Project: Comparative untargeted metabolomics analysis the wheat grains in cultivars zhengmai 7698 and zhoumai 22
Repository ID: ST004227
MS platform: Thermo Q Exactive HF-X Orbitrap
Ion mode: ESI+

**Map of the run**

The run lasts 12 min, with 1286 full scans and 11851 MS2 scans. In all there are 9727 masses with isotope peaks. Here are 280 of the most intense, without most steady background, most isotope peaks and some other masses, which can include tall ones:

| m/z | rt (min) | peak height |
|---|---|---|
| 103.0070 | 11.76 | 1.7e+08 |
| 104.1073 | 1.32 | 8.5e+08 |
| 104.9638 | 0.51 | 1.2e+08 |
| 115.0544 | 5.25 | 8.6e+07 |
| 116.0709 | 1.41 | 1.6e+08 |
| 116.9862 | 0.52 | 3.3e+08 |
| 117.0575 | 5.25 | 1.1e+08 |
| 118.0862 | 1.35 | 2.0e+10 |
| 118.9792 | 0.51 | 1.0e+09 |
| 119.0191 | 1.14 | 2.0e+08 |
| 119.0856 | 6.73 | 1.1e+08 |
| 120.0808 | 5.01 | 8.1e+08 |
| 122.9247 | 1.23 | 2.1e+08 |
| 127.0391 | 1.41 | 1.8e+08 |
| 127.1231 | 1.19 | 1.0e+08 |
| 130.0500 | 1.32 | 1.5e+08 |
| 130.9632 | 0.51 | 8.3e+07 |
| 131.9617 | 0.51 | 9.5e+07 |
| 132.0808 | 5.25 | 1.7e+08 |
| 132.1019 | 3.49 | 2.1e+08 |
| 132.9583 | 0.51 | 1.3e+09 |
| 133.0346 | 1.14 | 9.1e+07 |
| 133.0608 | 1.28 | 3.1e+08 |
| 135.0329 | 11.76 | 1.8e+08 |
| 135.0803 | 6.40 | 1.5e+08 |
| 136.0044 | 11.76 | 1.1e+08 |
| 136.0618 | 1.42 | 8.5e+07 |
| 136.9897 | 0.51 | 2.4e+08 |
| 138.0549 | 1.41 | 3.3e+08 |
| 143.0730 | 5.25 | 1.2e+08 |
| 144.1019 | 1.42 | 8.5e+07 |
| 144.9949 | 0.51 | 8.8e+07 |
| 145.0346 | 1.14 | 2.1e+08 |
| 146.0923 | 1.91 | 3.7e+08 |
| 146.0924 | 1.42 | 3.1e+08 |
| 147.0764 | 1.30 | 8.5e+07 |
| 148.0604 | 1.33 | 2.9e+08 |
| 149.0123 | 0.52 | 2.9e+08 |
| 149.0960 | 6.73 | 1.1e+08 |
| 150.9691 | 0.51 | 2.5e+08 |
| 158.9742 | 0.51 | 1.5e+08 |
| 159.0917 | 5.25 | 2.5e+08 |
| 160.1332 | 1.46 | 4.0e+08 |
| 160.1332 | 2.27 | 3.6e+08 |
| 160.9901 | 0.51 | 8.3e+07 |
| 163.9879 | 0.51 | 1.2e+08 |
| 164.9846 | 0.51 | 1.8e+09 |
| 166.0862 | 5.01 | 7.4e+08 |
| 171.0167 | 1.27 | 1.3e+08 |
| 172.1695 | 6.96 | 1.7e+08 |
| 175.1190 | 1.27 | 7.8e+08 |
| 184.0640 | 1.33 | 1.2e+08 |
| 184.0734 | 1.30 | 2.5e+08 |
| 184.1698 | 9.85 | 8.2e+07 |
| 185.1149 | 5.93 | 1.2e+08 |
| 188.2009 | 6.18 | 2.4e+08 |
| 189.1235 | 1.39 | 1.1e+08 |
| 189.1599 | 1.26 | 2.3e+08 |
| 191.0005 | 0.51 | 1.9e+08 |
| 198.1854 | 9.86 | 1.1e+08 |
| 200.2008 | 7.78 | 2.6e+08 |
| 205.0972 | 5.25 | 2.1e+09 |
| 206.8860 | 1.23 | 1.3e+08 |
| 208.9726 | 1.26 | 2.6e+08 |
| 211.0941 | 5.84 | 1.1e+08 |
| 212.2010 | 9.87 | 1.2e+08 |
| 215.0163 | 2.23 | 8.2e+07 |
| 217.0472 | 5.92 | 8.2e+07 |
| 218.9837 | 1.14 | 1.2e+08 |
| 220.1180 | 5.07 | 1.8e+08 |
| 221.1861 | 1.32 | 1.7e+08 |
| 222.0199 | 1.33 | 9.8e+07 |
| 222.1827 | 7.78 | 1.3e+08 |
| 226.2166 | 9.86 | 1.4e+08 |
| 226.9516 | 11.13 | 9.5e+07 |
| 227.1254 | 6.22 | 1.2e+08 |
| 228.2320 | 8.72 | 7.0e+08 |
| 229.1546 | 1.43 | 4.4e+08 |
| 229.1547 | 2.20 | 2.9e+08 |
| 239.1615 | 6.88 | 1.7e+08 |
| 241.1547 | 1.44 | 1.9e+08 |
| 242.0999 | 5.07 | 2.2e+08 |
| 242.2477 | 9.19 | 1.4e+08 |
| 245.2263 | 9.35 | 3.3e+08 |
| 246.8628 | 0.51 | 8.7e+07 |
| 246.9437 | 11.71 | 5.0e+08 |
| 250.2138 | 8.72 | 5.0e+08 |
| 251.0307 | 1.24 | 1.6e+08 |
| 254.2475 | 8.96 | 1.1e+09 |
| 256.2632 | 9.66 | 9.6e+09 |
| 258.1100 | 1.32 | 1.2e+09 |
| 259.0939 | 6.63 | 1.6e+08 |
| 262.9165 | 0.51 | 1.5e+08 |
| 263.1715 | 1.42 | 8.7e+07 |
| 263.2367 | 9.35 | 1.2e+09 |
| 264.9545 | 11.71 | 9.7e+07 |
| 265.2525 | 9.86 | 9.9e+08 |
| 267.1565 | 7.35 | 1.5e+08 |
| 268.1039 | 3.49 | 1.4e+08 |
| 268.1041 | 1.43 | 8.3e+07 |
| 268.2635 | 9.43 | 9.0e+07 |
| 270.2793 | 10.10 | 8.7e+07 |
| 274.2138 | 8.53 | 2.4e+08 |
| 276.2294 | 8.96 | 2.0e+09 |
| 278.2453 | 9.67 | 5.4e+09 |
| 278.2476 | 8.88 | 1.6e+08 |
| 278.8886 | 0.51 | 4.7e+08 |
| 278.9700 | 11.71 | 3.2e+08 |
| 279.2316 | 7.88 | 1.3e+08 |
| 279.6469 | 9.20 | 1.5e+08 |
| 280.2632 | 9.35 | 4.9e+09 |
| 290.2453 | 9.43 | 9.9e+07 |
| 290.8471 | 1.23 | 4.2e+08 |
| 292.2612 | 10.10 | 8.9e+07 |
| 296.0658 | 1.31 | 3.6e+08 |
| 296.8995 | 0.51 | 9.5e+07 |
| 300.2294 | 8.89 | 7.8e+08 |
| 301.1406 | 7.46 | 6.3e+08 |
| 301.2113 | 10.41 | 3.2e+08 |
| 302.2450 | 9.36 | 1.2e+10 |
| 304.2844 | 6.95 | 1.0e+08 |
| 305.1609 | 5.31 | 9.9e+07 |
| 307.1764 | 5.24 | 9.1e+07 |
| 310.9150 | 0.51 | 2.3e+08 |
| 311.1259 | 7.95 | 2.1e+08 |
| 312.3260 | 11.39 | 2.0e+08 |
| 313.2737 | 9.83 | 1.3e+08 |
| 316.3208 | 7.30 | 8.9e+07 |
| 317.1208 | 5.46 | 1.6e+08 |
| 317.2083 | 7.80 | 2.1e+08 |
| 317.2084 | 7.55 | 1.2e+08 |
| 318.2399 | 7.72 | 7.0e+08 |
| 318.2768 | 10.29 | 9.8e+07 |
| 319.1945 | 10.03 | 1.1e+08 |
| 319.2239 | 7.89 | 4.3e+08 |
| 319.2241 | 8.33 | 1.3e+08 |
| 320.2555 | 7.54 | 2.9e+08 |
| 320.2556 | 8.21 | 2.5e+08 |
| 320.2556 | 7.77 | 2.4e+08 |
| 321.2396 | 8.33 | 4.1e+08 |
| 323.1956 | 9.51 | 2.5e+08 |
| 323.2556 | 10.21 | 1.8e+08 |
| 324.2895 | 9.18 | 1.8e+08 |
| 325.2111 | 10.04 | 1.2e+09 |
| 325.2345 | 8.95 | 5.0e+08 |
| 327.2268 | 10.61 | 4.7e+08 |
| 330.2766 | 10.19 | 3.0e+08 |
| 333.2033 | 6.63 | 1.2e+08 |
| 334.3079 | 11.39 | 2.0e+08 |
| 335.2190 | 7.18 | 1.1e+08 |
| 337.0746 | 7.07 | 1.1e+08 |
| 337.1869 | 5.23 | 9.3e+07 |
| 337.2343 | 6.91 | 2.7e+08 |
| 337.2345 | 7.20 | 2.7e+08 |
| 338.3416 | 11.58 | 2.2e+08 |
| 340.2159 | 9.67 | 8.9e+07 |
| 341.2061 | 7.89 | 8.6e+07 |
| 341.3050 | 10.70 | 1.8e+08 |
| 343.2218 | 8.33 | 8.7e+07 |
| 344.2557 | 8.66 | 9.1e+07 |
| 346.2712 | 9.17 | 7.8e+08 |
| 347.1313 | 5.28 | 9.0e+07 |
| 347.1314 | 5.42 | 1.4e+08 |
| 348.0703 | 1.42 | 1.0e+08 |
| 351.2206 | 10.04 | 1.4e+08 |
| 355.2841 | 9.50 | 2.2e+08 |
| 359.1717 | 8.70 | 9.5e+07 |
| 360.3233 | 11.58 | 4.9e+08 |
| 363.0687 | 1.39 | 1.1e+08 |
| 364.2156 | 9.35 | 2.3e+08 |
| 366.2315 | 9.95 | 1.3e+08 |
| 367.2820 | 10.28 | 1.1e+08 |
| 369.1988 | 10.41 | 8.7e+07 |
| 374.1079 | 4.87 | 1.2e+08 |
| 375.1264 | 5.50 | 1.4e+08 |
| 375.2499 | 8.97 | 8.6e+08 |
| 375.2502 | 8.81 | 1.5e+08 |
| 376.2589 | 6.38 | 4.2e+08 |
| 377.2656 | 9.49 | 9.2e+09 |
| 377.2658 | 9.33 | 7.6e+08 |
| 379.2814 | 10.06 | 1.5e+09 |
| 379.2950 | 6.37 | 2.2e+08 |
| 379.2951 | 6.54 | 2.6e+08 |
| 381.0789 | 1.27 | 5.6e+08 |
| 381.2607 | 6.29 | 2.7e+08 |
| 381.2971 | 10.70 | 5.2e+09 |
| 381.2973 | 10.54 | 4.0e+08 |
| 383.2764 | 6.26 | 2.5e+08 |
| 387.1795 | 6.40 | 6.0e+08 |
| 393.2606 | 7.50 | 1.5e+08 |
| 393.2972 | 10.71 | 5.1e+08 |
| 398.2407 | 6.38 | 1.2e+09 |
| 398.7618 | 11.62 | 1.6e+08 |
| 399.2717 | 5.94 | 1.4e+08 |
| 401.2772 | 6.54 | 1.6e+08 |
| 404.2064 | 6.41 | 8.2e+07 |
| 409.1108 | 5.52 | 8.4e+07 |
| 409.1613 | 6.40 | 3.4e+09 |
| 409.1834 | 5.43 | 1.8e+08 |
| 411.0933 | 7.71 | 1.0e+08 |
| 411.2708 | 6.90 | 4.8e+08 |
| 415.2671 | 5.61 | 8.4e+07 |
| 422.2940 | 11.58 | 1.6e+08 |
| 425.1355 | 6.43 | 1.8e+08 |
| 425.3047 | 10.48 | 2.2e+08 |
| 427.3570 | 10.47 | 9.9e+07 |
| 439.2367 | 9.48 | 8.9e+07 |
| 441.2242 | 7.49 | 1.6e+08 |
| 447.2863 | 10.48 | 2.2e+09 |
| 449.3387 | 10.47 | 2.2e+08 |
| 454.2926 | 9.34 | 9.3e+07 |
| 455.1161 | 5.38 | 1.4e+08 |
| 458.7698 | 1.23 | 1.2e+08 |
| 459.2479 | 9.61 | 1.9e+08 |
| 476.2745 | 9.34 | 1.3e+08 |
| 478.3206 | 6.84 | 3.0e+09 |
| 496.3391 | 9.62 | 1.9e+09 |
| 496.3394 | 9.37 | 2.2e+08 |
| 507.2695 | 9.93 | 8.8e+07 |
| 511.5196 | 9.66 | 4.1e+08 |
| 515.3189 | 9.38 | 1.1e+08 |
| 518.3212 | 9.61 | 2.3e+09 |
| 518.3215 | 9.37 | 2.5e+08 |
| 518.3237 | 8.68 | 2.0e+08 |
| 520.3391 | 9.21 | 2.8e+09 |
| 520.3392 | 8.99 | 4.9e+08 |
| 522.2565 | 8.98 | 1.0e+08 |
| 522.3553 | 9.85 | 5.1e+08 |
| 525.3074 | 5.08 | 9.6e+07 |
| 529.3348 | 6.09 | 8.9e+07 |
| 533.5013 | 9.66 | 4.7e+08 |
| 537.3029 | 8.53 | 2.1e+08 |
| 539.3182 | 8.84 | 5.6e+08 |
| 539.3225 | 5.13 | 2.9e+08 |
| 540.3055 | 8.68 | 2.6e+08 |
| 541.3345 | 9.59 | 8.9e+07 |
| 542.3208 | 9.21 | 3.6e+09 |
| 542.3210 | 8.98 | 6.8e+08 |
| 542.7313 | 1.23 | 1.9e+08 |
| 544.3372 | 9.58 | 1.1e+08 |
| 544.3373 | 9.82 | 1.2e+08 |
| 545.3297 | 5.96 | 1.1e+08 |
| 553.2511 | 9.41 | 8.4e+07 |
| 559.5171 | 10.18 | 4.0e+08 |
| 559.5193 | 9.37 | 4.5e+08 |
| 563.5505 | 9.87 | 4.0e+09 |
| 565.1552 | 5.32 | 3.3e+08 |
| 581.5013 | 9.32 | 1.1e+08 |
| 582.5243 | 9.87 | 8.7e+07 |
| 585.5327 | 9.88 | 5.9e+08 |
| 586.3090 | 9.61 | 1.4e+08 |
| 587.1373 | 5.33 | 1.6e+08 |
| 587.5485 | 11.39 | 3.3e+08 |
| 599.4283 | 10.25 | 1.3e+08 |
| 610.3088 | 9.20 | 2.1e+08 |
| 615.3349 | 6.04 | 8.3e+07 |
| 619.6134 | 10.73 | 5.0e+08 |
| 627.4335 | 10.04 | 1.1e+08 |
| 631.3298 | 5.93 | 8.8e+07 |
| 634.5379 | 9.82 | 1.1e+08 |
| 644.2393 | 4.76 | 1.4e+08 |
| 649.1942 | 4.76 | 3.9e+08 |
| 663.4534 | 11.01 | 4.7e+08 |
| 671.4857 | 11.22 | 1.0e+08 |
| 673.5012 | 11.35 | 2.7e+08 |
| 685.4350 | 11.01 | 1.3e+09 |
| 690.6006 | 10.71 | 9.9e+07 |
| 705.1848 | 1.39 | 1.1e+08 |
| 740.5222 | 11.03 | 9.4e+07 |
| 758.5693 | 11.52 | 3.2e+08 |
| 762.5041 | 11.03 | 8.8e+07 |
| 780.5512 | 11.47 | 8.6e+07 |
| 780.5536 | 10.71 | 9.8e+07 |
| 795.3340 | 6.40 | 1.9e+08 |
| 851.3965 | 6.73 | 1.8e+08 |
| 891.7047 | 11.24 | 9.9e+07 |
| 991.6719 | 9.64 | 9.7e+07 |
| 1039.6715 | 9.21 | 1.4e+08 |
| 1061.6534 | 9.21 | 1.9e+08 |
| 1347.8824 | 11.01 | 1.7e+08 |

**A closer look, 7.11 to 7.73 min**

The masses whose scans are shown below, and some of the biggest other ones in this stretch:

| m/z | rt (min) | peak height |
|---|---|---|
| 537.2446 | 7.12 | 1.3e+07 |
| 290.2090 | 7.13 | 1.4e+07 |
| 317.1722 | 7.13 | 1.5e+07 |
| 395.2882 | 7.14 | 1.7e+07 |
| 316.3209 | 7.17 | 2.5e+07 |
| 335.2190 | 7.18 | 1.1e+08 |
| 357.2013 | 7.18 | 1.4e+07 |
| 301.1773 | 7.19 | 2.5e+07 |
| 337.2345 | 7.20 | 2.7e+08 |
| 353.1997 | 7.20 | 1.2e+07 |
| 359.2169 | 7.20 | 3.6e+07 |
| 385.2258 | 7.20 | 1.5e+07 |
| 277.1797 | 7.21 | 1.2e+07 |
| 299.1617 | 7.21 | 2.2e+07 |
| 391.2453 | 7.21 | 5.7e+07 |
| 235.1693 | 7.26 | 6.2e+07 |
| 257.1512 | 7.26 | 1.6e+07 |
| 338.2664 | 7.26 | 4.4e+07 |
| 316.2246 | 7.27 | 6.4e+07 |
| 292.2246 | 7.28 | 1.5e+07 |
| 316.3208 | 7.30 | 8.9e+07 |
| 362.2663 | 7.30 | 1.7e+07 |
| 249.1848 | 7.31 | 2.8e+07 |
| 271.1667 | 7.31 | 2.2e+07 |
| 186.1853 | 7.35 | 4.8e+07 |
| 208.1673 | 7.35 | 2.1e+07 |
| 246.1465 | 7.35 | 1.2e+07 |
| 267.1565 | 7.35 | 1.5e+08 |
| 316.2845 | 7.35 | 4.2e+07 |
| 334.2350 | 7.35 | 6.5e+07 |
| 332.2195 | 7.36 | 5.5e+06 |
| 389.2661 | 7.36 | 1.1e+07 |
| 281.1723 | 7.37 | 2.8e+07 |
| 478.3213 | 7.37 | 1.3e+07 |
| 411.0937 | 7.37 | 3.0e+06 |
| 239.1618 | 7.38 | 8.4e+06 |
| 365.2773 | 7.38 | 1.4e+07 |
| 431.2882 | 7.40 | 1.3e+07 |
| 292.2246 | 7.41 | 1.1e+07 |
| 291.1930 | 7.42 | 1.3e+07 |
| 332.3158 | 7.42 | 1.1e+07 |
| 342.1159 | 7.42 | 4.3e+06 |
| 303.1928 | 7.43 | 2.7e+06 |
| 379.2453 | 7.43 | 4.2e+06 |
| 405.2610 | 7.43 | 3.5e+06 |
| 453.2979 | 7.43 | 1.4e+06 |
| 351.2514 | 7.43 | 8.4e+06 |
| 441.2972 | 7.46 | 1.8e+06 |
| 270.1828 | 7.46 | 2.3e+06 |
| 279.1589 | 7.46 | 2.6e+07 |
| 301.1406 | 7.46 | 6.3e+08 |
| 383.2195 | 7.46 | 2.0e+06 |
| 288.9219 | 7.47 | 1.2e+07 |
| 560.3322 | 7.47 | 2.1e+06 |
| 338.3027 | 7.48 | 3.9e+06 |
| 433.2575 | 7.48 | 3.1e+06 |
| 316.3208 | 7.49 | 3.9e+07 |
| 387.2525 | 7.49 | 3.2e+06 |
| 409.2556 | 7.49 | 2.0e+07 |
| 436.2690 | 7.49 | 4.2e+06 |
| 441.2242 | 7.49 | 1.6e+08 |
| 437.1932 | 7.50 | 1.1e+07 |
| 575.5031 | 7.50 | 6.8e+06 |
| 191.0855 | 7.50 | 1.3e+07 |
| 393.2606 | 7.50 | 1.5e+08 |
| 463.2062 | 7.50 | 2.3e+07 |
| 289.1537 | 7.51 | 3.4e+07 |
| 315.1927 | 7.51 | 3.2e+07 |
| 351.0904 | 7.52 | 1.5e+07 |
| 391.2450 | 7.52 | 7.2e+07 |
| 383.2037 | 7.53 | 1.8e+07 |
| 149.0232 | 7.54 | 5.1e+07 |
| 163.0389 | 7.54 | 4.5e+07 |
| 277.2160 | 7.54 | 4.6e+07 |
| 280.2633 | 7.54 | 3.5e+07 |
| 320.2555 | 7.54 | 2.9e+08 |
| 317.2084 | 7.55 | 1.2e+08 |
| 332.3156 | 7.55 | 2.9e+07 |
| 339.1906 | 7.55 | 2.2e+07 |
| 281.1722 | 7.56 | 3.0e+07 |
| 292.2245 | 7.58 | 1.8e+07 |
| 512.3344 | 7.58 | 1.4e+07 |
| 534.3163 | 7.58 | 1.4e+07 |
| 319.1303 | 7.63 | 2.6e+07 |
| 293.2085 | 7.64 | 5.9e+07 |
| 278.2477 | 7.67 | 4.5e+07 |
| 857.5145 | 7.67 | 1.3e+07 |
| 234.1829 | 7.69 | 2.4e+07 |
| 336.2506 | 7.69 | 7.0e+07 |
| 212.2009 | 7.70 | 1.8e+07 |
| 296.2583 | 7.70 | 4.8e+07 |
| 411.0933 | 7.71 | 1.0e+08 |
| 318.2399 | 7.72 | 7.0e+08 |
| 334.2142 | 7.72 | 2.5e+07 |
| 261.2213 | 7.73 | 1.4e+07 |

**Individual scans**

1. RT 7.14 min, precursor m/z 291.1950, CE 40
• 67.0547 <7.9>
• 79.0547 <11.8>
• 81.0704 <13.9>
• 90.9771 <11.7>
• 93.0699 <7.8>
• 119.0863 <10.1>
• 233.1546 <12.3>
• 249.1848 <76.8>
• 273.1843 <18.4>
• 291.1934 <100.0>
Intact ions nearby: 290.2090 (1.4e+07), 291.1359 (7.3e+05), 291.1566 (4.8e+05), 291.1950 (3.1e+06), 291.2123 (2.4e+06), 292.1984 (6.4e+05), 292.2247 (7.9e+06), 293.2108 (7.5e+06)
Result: Losses from the precursor: C2H2O to 249.1848. Candidate ion formulas, none certain: C18H27O3+, score 0.95. Under C18H27O3+: assigned product ions: 249.1848 C16H25O2+, 233.1546 C15H21O2+, 119.0863 C9H11+, 93.0699 C7H9+, 81.0704 C6H9+, 79.0547 C6H7+, 67.0547 C5H7+. The spectrum may be mixed.

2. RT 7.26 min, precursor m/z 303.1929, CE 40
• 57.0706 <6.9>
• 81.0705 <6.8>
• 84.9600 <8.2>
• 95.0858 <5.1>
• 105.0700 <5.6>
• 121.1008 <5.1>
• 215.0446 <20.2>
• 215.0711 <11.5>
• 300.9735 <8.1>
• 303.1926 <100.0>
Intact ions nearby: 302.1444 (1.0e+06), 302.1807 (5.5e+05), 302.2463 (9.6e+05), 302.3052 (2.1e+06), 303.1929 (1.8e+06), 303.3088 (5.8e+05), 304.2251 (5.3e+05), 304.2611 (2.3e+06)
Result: Low-mass fragments fit 105.0700 C8H9+, 95.0858 C7H11+, 81.0705 C6H9+, 57.0706 C4H9+.

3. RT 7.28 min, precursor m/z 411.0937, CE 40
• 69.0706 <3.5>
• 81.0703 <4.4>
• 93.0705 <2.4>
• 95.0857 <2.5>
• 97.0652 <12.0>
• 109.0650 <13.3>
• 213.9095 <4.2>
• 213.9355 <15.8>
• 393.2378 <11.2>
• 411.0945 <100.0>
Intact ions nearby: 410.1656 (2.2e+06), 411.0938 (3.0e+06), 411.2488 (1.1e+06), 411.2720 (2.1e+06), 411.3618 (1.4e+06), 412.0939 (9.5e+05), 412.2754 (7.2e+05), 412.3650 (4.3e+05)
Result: Low-mass fragments fit 109.0650 C7H9O+, 97.0652 C6H9O+, 95.0857 C7H11+, 93.0705 C7H9+, 81.0703 C6H9+, 69.0706 C5H9+. The spectrum may be mixed.

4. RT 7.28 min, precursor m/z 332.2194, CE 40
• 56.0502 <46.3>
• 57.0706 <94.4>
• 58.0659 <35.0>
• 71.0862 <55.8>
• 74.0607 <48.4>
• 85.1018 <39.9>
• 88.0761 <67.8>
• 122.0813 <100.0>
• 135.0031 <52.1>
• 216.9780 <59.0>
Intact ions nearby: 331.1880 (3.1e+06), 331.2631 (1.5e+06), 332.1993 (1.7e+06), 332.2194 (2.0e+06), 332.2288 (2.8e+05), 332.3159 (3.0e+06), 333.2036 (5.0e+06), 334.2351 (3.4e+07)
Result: Low-mass fragments fit 122.0813 C4H12NO3+, 88.0761 C4H10NO+, 85.1018 C6H13+, 74.0607 C3H8NO+, 71.0862 C5H11+, 58.0659 C3H8N+, 57.0706 C4H9+, 56.0502 C3H6N+. The spectrum may be mixed.

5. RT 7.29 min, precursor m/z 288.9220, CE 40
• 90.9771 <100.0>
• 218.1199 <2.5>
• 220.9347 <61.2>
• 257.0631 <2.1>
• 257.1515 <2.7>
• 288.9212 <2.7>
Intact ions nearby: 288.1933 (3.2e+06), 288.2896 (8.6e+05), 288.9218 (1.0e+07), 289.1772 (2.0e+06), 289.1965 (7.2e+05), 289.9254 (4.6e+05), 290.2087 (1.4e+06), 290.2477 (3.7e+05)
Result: Likely inorganic or metal-containing ion. (p = 0.80)

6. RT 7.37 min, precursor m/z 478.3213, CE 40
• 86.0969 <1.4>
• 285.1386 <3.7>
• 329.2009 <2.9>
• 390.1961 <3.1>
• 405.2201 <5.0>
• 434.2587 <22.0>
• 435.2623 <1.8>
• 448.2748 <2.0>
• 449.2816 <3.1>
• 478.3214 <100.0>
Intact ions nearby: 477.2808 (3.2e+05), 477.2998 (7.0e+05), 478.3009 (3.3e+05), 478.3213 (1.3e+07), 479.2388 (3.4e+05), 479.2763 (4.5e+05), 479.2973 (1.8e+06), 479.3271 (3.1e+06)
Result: Tentatively CCN=C1C=CC(=C(c2ccc(N(CC)CC)cc2)c2ccc(N(CC)CC)cc2)c2ccccc21 (C33H39N3, [M+H]+). (p = 0.52).
Possible structures (probability):
- CCN=C1C=CC(=C(c2ccc(N(CC)CC)cc2)c2ccc(N(CC)CC)cc2)c2ccccc21 as [M+H]+: 0.52
- cascade blue, CCNc1cc(C(=C2C=CC(=[N+](CC)CC)C=C2)c2ccc(N(CC)CC)cc2)cc2ccccc12 as [M]+: 0.08
- CCN=C1C=C(c2ccc(N(CC)CC)cc2)C(=Cc2ccc(N(CC)CC)cc2)c2ccccc21 as [M+H]+: 0.06
- none of these: 0.34
Assigned peaks:
- 478.3214 C33H40N3+ (precursor)
- 448.2748 C31H34N3+ loss of C2H6
- 434.2587 C30H32N3+ loss of C3H8
- 329.2009 C23H25N2+ loss of C10H15N
- 285.1386 C20H17N2+ loss of C13H23N
- 86.0969 C5H12N+

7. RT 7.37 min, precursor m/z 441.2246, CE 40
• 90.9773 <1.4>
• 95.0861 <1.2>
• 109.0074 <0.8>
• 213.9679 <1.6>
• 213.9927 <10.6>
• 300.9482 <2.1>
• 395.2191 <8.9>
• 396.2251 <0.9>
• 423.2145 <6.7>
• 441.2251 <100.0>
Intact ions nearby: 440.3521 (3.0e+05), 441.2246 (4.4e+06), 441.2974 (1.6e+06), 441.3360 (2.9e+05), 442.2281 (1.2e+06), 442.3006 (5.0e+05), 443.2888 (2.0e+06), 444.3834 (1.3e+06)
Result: Ion formula probably C24H34NaO6+. (p = 0.86).
Possible structures for C24H34O6 [M+Na]+ (probability):
- Gitaloxigenin, CC12CCC(O)CC1CCC1C2CCC2(C)C(C3=CC(=O)OC3)C(OC=O)CC12O: 0.16
- CC12CCC(OC=O)CC1CCC1C2CCC2(C)C(C3=CC(=O)OC3)C(O)CC12O: 0.07
- CC12CCC(OC=O)CC1CCC1C2CC(O)C2(C)C(C3=CC(=O)OC3)CCC12O: 0.03
- none of these: 0.74
Assigned peaks:
- 441.2251 C24H34NaO6+ (precursor)
- 423.2145 C24H32NaO5+ loss of H2O
- 395.2191 C23H32NaO4+ loss of CH2O2
- 95.0861 C7H11+

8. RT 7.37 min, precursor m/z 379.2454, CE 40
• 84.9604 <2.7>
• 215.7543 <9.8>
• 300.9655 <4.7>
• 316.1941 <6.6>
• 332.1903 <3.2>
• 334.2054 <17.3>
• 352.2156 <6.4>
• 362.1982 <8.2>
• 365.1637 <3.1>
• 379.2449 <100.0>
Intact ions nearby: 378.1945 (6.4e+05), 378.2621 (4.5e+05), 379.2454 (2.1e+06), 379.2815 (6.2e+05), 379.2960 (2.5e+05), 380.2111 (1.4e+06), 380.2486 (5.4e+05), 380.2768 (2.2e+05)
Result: Ion formula probably C20H36NaO5+.

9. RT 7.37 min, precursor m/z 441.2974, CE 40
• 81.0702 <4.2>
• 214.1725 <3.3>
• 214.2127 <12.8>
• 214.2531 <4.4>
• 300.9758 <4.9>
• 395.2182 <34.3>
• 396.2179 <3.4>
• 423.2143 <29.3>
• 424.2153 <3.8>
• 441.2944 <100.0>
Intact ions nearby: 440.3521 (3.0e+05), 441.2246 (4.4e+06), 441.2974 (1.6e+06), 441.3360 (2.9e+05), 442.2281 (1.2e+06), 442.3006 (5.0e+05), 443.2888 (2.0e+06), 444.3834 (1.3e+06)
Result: Low-mass fragments fit 81.0702 C6H9+. The spectrum may be mixed.

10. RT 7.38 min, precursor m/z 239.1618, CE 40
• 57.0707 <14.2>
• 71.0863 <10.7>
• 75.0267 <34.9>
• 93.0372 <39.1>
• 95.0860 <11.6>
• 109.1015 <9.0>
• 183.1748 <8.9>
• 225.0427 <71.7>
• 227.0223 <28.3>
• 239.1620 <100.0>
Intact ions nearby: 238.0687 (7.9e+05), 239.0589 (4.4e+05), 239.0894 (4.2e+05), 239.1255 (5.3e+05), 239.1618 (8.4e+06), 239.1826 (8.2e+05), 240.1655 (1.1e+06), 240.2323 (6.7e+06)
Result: Ion formula probably C12H24NaO3+. The call may need more than this one scan.

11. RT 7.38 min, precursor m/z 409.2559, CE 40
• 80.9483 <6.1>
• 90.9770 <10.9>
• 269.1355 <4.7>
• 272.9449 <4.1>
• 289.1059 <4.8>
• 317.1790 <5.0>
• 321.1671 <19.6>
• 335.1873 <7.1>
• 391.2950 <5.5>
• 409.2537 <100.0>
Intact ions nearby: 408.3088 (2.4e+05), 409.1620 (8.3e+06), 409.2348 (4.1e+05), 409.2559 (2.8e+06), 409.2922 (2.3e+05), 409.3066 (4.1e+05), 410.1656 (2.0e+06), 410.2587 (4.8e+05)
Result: Ion formula probably C21H38NaO6+. The call may need more than this one scan. The spectrum may be mixed.

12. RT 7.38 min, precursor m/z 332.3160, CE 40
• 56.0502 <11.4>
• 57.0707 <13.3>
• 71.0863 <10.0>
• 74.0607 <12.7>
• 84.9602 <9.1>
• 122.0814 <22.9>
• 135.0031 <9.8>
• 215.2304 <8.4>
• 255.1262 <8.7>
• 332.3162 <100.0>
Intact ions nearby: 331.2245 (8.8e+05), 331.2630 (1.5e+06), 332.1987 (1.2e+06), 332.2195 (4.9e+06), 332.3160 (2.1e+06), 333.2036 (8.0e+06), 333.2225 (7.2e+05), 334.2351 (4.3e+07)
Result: Ion formula probably C19H42NO3+. (p = 0.61) The spectrum may be mixed.
Assigned peaks:
- 332.3162 C19H42NO3+ (precursor)
- 122.0814 C4H12NO3+
- 74.0607 C3H8NO+
- 71.0863 C5H11+
- 57.0707 C4H9+
- 56.0502 C3H6N+

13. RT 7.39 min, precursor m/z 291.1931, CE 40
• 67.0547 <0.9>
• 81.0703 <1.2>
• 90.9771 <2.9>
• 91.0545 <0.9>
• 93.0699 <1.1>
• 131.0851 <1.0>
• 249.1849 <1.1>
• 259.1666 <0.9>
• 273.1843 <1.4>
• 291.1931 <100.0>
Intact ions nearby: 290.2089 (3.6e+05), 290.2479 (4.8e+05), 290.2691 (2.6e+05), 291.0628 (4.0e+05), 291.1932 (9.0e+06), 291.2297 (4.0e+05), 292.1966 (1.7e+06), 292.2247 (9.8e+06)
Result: Losses from the precursor: H2O to 273.1843, CH4O to 259.1666. Low-mass fragments fit 93.0699 C7H9+, 91.0545 C7H7+, 81.0703 C6H9+, 67.0547 C5H7+. Often a marker: 91.0545 (benzyl or tropylium); isomers are possible.

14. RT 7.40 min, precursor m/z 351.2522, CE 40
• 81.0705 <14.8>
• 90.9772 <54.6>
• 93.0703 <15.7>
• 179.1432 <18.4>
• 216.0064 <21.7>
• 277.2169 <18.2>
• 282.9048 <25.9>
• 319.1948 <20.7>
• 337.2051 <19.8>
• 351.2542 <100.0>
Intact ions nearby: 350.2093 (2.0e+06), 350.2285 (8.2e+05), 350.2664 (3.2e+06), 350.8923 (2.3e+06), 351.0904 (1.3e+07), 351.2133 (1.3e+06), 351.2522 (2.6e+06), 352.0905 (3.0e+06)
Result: Low-mass fragments fit 93.0703 C7H9+, 81.0705 C6H9+. The spectrum may be mixed.

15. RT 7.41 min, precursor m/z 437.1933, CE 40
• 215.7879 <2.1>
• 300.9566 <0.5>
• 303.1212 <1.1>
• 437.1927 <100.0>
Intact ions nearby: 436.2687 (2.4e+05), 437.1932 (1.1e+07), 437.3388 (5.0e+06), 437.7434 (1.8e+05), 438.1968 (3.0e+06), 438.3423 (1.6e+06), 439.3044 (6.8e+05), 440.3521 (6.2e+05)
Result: Ion formula probably C24H30NaO6+.

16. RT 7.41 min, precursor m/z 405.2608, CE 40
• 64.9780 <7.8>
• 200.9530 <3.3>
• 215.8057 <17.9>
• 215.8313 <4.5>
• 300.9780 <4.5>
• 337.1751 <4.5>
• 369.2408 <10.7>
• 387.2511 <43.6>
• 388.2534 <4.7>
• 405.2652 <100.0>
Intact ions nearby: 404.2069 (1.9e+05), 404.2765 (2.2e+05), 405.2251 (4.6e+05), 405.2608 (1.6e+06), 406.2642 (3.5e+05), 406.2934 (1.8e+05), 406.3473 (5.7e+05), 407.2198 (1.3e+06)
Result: Losses from the precursor: H2O to 387.2511, 2 H2O to 369.2408.

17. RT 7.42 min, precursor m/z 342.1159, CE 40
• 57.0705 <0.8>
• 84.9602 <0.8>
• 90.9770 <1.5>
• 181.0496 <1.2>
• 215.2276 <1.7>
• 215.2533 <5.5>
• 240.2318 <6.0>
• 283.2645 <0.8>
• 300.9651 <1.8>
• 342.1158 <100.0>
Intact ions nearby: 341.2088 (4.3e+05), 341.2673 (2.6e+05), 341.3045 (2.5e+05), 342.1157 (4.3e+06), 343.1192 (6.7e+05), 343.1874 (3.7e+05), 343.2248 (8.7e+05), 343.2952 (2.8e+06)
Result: Low-mass fragments fit 57.0705 C4H9+.

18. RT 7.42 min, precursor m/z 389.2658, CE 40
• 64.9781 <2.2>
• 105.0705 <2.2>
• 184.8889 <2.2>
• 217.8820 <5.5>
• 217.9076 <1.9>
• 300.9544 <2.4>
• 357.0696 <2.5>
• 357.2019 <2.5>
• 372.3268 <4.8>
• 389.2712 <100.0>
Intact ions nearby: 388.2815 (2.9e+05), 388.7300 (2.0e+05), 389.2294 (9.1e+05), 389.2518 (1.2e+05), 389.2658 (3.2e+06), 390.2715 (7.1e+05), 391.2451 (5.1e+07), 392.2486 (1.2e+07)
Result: Low-mass fragments fit 105.0705 C8H9+.

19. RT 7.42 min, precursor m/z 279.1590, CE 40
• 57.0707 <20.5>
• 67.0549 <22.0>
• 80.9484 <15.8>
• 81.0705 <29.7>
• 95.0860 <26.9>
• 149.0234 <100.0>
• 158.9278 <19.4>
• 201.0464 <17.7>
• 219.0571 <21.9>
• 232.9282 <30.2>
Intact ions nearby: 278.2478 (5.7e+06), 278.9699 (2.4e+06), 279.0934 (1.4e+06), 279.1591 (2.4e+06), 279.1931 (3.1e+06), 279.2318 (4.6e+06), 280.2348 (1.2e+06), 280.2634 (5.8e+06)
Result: The ion is C16H23O4+. (p = 1.00).
Assigned peaks:
- 149.0234 C8H5O3+ loss of C8H18O
- 95.0860 C7H11+ loss of C9H12O4
- 81.0705 C6H9+ loss of C10H14O4
- 67.0549 C5H7+
- 57.0707 C4H9+

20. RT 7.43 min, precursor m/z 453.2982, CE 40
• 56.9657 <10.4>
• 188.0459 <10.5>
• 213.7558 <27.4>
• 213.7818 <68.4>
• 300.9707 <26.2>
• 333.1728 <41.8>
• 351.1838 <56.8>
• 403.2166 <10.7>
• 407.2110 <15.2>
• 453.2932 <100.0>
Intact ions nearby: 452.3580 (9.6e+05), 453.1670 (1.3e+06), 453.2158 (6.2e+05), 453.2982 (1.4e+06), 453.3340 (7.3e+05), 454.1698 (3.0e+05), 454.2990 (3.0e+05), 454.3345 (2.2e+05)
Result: No annotation. The spectrum may be mixed.

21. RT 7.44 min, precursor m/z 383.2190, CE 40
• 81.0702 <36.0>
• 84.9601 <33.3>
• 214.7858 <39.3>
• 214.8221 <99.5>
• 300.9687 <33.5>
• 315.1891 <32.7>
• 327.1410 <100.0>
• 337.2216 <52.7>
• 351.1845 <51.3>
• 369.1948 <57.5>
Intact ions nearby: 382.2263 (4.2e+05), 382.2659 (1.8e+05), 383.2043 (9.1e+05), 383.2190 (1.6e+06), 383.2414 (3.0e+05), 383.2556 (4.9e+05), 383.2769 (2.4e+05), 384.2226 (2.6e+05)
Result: Low-mass fragments fit 81.0702 C6H9+. The spectrum may be mixed.

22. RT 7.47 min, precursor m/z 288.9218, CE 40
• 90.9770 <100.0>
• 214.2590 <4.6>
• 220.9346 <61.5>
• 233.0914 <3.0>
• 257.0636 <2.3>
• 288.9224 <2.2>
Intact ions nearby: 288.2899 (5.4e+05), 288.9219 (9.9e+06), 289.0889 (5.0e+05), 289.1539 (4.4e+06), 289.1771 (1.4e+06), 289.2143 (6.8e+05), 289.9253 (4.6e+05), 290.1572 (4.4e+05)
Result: Likely inorganic or metal-containing ion. (p = 0.80)

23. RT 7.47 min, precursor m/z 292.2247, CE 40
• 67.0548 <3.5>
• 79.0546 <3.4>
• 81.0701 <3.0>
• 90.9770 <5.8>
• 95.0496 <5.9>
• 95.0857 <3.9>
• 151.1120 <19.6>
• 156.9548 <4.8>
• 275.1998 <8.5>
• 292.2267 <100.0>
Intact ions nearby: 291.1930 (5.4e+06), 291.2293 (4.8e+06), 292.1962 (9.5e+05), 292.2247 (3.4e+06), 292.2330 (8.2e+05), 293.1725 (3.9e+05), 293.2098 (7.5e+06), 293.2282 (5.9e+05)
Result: Losses from the precursor: NH3 to 275.1998. Low-mass fragments fit 95.0857 C7H11+, 81.0701 C6H9+, 79.0546 C6H7+, 67.0548 C5H7+. Candidate ion formulas, none certain: C16H31NNaO2+, score 0.10.

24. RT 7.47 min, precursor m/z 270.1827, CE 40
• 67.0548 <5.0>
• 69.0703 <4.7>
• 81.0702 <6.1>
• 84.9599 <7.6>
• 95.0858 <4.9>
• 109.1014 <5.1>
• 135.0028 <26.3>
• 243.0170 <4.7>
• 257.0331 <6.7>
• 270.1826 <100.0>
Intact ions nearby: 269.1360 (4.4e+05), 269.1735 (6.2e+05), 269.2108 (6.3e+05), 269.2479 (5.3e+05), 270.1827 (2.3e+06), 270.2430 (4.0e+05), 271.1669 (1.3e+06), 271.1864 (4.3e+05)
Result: The ion is C16H25NNaO+. Another ion of the same compound would help confirm this.

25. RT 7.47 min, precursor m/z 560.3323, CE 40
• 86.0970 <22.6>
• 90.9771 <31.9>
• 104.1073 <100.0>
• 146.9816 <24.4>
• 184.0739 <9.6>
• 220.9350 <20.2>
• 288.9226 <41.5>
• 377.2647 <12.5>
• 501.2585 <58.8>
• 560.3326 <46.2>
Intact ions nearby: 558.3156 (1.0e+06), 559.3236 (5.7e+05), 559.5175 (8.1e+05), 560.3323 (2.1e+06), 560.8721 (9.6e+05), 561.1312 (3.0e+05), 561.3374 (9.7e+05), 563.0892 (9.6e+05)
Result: Tentatively the lipid LPC 18:1;O (C26H52NO8P, [M+Na]+). (p = 0.61).
Assigned peaks:
- 560.3326 C26H52NNaO8P+ (precursor)
- 501.2585 C23H43NaO8P+ loss of C3H9N
- 146.9816 C2H5NaO4P+
- 104.1073 C5H14NO+
- 86.0970 C5H12N+

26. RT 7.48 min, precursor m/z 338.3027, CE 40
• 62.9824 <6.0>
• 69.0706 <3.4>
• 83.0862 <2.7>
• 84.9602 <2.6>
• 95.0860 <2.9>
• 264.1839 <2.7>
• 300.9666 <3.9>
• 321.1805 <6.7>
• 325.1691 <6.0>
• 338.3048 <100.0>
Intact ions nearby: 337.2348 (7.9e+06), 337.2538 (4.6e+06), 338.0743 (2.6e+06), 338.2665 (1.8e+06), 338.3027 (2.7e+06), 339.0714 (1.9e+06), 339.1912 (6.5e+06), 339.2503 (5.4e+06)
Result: The ion is C19H41NNaO2+. Another ion of the same compound would help confirm this. The spectrum may be mixed.

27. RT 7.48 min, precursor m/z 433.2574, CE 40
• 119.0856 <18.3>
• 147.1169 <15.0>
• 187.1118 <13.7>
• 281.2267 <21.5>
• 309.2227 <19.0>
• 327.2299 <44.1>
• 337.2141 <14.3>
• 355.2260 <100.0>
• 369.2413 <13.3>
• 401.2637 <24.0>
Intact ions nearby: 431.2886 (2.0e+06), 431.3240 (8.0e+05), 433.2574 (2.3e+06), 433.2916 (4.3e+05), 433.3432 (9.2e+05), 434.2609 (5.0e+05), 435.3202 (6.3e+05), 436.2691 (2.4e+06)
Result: Ion formula probably C25H37O6+.

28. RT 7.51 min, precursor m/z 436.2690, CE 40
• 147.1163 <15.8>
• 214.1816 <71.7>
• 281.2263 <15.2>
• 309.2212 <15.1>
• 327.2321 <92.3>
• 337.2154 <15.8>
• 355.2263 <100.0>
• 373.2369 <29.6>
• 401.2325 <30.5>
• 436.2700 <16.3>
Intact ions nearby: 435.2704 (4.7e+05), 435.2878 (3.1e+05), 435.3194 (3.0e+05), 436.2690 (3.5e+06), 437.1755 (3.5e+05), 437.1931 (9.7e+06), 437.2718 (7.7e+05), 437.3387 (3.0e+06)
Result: Appears at about the same time as scan 7, and the two masses fit one molecule, C24H34O6, as [M+Na]+ there and [M+NH4]+ here. So this ion is probably C24H38NO6+.
Assigned peaks:
- 436.2700 C24H38NO6+ (precursor)
- 401.2325 C24H33O5+ loss of H2O + NH3
- 373.2369 C23H33O4+ loss of CH5NO2
- 327.2321 C22H31O2+ loss of C2H7NO4
- 309.2212 C22H29O+
- 281.2263 C21H29+ loss of C3H9NO6
- 214.1816 C12H24NO2+
- 147.1163 C11H15+

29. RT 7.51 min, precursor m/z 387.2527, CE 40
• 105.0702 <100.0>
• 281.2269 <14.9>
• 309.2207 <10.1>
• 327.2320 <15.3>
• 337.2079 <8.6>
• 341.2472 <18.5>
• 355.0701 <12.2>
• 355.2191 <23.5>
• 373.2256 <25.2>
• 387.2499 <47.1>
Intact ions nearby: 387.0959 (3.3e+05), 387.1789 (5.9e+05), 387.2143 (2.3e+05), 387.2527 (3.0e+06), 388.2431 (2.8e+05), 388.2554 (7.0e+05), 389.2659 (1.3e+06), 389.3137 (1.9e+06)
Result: Ion formula probably C24H35O4+. (p = 0.78).
Assigned peaks:
- 387.2499 C24H35O4+ (precursor)
- 341.2472 C23H33O2+ loss of CH2O2
- 327.2320 C22H31O2+ loss of C2H4O2
- 281.2269 C21H29+ loss of C3H6O4
- 105.0702 C8H9+

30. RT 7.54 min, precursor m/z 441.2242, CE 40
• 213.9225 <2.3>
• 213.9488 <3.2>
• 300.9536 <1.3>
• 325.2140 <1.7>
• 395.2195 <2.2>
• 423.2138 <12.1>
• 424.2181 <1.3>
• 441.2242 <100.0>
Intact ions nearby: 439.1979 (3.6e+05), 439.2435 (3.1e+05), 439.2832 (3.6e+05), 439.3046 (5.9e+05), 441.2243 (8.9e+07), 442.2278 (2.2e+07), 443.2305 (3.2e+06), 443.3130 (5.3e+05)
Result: C24H34NaO6+; most likely C24H34O6 as [M+Na]+. No structure assigned. (p = 0.71).
Assigned peaks:
- 441.2242 C24H34NaO6+ (precursor)
- 423.2138 C24H32NaO5+ loss of H2O
- 395.2195 C23H32NaO4+ loss of CH2O2
- 325.2140 C20H30NaO2+ loss of C4H4O4

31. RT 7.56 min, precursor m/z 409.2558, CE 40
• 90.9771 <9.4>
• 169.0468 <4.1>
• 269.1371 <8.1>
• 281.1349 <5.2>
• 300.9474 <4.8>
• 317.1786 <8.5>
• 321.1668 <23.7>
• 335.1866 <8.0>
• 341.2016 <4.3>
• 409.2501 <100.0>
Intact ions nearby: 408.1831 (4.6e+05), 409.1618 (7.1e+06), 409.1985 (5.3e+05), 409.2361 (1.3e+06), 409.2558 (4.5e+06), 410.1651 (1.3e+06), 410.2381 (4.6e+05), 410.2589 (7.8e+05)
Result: Unknown. The spectrum may be mixed.

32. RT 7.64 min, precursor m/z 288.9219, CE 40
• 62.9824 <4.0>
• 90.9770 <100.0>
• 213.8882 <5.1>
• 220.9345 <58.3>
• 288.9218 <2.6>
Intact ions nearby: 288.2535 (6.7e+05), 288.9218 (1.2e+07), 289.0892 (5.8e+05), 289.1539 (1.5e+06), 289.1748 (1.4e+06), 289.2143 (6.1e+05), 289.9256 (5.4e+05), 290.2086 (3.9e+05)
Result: Likely inorganic or metal-containing ion. (p = 0.80)

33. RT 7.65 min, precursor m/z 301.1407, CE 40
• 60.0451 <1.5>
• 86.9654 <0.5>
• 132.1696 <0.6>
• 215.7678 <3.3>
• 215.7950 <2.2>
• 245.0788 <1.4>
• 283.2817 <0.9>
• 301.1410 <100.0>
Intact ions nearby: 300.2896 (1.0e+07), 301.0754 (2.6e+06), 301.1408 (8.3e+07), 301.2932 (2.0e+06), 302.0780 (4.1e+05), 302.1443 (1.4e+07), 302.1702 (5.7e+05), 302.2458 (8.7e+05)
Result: The ion is C16H22NaO4+. Another ion of the same compound would help confirm this.

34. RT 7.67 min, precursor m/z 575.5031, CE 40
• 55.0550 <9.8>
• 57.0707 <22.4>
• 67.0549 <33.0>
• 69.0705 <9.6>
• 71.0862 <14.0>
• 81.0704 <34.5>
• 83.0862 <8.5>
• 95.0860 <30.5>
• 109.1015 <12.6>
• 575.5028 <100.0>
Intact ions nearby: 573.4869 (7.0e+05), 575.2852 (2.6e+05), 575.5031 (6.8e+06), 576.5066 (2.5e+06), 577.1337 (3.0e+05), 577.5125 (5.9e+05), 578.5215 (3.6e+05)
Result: C37H67O4+; most likely C37H68O5 as [M+H-H2O]+. No structure assigned. (p = 0.94). Likely class: Glycerolipids.
Assigned peaks:
- 575.5028 C37H67O4+ (precursor)
- 109.1015 C8H13+
- 95.0860 C7H11+
- 83.0862 C6H11+
- 81.0704 C6H9+
- 71.0862 C5H11+
- 69.0705 C5H9+
- 67.0549 C5H7+
- 57.0707 C4H9+
- 55.0550 C4H7+

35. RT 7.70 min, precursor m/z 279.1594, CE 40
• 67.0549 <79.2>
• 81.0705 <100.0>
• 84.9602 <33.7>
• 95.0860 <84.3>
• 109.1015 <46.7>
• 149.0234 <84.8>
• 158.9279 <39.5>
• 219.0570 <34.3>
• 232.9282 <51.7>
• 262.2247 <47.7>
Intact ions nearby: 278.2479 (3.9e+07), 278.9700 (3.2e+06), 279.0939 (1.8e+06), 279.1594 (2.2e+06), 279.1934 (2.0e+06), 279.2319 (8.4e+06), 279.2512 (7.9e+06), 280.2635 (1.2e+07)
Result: Ion formula probably C16H23O4+. (p = 0.80) The spectrum may be mixed.
Assigned peaks:
- 149.0234 C8H5O3+ loss of C8H18O
- 109.1015 C8H13+ loss of C8H10O4
- 95.0860 C7H11+ loss of C9H12O4
- 81.0705 C6H9+ loss of C10H14O4
- 67.0549 C5H7+

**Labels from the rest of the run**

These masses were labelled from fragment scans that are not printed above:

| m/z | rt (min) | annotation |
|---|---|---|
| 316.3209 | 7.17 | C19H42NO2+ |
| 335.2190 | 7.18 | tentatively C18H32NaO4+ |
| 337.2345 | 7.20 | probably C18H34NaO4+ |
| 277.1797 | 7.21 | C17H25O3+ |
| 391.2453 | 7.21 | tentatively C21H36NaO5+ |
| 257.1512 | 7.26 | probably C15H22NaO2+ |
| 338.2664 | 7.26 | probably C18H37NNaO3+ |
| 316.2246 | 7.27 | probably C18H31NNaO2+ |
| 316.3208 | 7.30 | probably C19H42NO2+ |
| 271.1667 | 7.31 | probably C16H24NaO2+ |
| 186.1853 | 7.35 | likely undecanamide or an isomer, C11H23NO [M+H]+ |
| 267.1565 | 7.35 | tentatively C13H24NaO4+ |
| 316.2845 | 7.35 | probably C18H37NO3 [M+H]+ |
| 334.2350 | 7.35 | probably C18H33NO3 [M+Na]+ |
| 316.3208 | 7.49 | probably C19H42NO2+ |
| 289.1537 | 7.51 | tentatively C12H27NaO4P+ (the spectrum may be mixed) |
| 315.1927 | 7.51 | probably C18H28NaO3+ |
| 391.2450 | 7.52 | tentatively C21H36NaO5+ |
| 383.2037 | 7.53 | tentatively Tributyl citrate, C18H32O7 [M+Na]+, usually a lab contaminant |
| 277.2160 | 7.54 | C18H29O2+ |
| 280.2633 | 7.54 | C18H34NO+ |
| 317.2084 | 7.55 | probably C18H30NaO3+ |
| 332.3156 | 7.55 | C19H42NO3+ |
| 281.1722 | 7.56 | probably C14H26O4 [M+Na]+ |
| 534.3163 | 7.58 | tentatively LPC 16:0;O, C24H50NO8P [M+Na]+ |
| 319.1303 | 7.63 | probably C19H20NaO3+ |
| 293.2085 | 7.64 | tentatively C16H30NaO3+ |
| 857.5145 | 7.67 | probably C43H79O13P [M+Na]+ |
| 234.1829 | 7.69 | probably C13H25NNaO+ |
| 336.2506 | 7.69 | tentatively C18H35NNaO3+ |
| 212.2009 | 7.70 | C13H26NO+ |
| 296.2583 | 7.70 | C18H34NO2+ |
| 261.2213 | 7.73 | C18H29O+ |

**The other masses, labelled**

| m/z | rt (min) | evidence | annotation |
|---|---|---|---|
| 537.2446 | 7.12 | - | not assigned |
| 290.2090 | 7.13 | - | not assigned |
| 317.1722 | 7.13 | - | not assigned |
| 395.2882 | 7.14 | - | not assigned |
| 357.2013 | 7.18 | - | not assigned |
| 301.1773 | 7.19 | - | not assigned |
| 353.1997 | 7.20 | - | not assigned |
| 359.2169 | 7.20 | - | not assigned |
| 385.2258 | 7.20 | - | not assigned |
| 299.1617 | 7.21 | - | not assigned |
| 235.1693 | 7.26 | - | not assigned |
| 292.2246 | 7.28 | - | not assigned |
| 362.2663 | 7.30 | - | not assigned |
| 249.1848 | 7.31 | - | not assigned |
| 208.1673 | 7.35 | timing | probably [M+Na]+ of the molecule that gives 186.1853 (likely undecanamide or an isomer) |
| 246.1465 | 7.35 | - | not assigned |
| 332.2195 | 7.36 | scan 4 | not assigned |
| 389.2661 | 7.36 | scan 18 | not assigned |
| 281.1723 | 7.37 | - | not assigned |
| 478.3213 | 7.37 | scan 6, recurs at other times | tentatively CCN=C1C=CC(=C(c2ccc(N(CC)CC)cc2)c2ccc(N(CC)CC)cc2)c2ccccc21, C33H39N3 [M+H]+, usually a lab contaminant (perhaps background, or a peak's tail) |
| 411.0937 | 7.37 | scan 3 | not assigned |
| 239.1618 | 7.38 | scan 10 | tentatively C12H24NaO3+ |
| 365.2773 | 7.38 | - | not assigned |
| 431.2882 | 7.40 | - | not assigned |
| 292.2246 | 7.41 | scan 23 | not assigned |
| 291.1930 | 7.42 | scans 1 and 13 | not assigned |
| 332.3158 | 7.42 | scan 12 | tentatively C19H42NO3+ (the spectrum may be mixed) |
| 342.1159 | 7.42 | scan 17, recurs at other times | not assigned (perhaps background, or a peak's tail) |
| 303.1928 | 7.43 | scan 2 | not assigned |
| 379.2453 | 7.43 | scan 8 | tentatively C20H36NaO5+ |
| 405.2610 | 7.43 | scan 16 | not assigned |
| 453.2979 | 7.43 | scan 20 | not assigned |
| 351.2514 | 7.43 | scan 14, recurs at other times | not assigned (perhaps background, or a peak's tail) |
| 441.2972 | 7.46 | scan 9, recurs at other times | not assigned (perhaps background, or a peak's tail) |
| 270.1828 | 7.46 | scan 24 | probably C16H25NNaO+ |
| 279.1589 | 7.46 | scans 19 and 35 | C16H23O4+ |
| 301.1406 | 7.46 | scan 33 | probably C16H22NaO4+ |
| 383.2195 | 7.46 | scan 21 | not assigned |
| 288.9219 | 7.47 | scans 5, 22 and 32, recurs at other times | probably an inorganic or metal-containing ion (perhaps background, or a peak's tail) |
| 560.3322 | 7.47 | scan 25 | tentatively LPC 18:1;O, C26H52NO8P [M+Na]+ |
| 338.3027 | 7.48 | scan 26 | probably C19H41NNaO2+ (the spectrum may be mixed) |
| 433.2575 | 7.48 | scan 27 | tentatively C25H37O6+ |
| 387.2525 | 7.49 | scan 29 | tentatively C24H35O4+ |
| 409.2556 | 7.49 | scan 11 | tentatively C21H38NaO6+ (the spectrum may be mixed) |
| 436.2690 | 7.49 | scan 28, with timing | probably [M+NH4]+ of the molecule that gives 441.2242 (C24H34O6) |
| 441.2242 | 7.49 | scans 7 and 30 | probably C24H34O6 [M+Na]+ |
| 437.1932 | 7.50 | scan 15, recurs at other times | tentatively C24H30NaO6+ (perhaps background, or a peak's tail) |
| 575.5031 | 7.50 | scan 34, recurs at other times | probably C37H68O5 [M+H-H2O]+ (perhaps background, or a peak's tail) |
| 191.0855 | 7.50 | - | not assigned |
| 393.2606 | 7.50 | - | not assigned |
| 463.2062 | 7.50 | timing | probably [M+2Na-H]+ of the molecule that gives 441.2242 (C24H34O6) |
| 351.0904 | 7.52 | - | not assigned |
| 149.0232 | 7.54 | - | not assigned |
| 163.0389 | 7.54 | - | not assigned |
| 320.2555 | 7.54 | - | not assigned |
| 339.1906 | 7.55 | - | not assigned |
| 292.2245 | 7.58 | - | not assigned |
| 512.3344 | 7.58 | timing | probably [M+H]+ of the molecule that gives 534.3163 (tentatively LPC 16:0;O) |
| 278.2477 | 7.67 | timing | probably [M+H-H2O]+ of the molecule that gives 296.2583 (C18H33NO2) |
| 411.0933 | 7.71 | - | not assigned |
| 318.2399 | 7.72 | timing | probably [M+Na]+ of the molecule that gives 296.2583 (C18H33NO2) |
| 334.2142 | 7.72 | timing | probably [M+K]+ of the molecule that gives 296.2583 (C18H33NO2) |

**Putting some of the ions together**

- At 7.35 min, 2 masses probably come from one molecule, likely undecanamide or an isomer (C11H23NO): 186.1853 [M+H]+ and 208.1673 [M+Na]+.
- At 7.49 min, 3 masses probably come from one molecule, C24H34O6: 441.2242 [M+Na]+, 436.2690 [M+NH4]+ and 463.2062 [M+2Na-H]+.
- At 7.58 min, 2 masses probably come from one molecule, tentatively LPC 16:0;O (C24H50NO8P): 534.3163 [M+Na]+ and 512.3344 [M+H]+.
- At 7.70 min, 4 masses probably come from one molecule, C18H33NO2: 296.2583 [M+H]+, 318.2399 [M+Na]+, 334.2142 [M+K]+ and 278.2477 [M+H-H2O]+.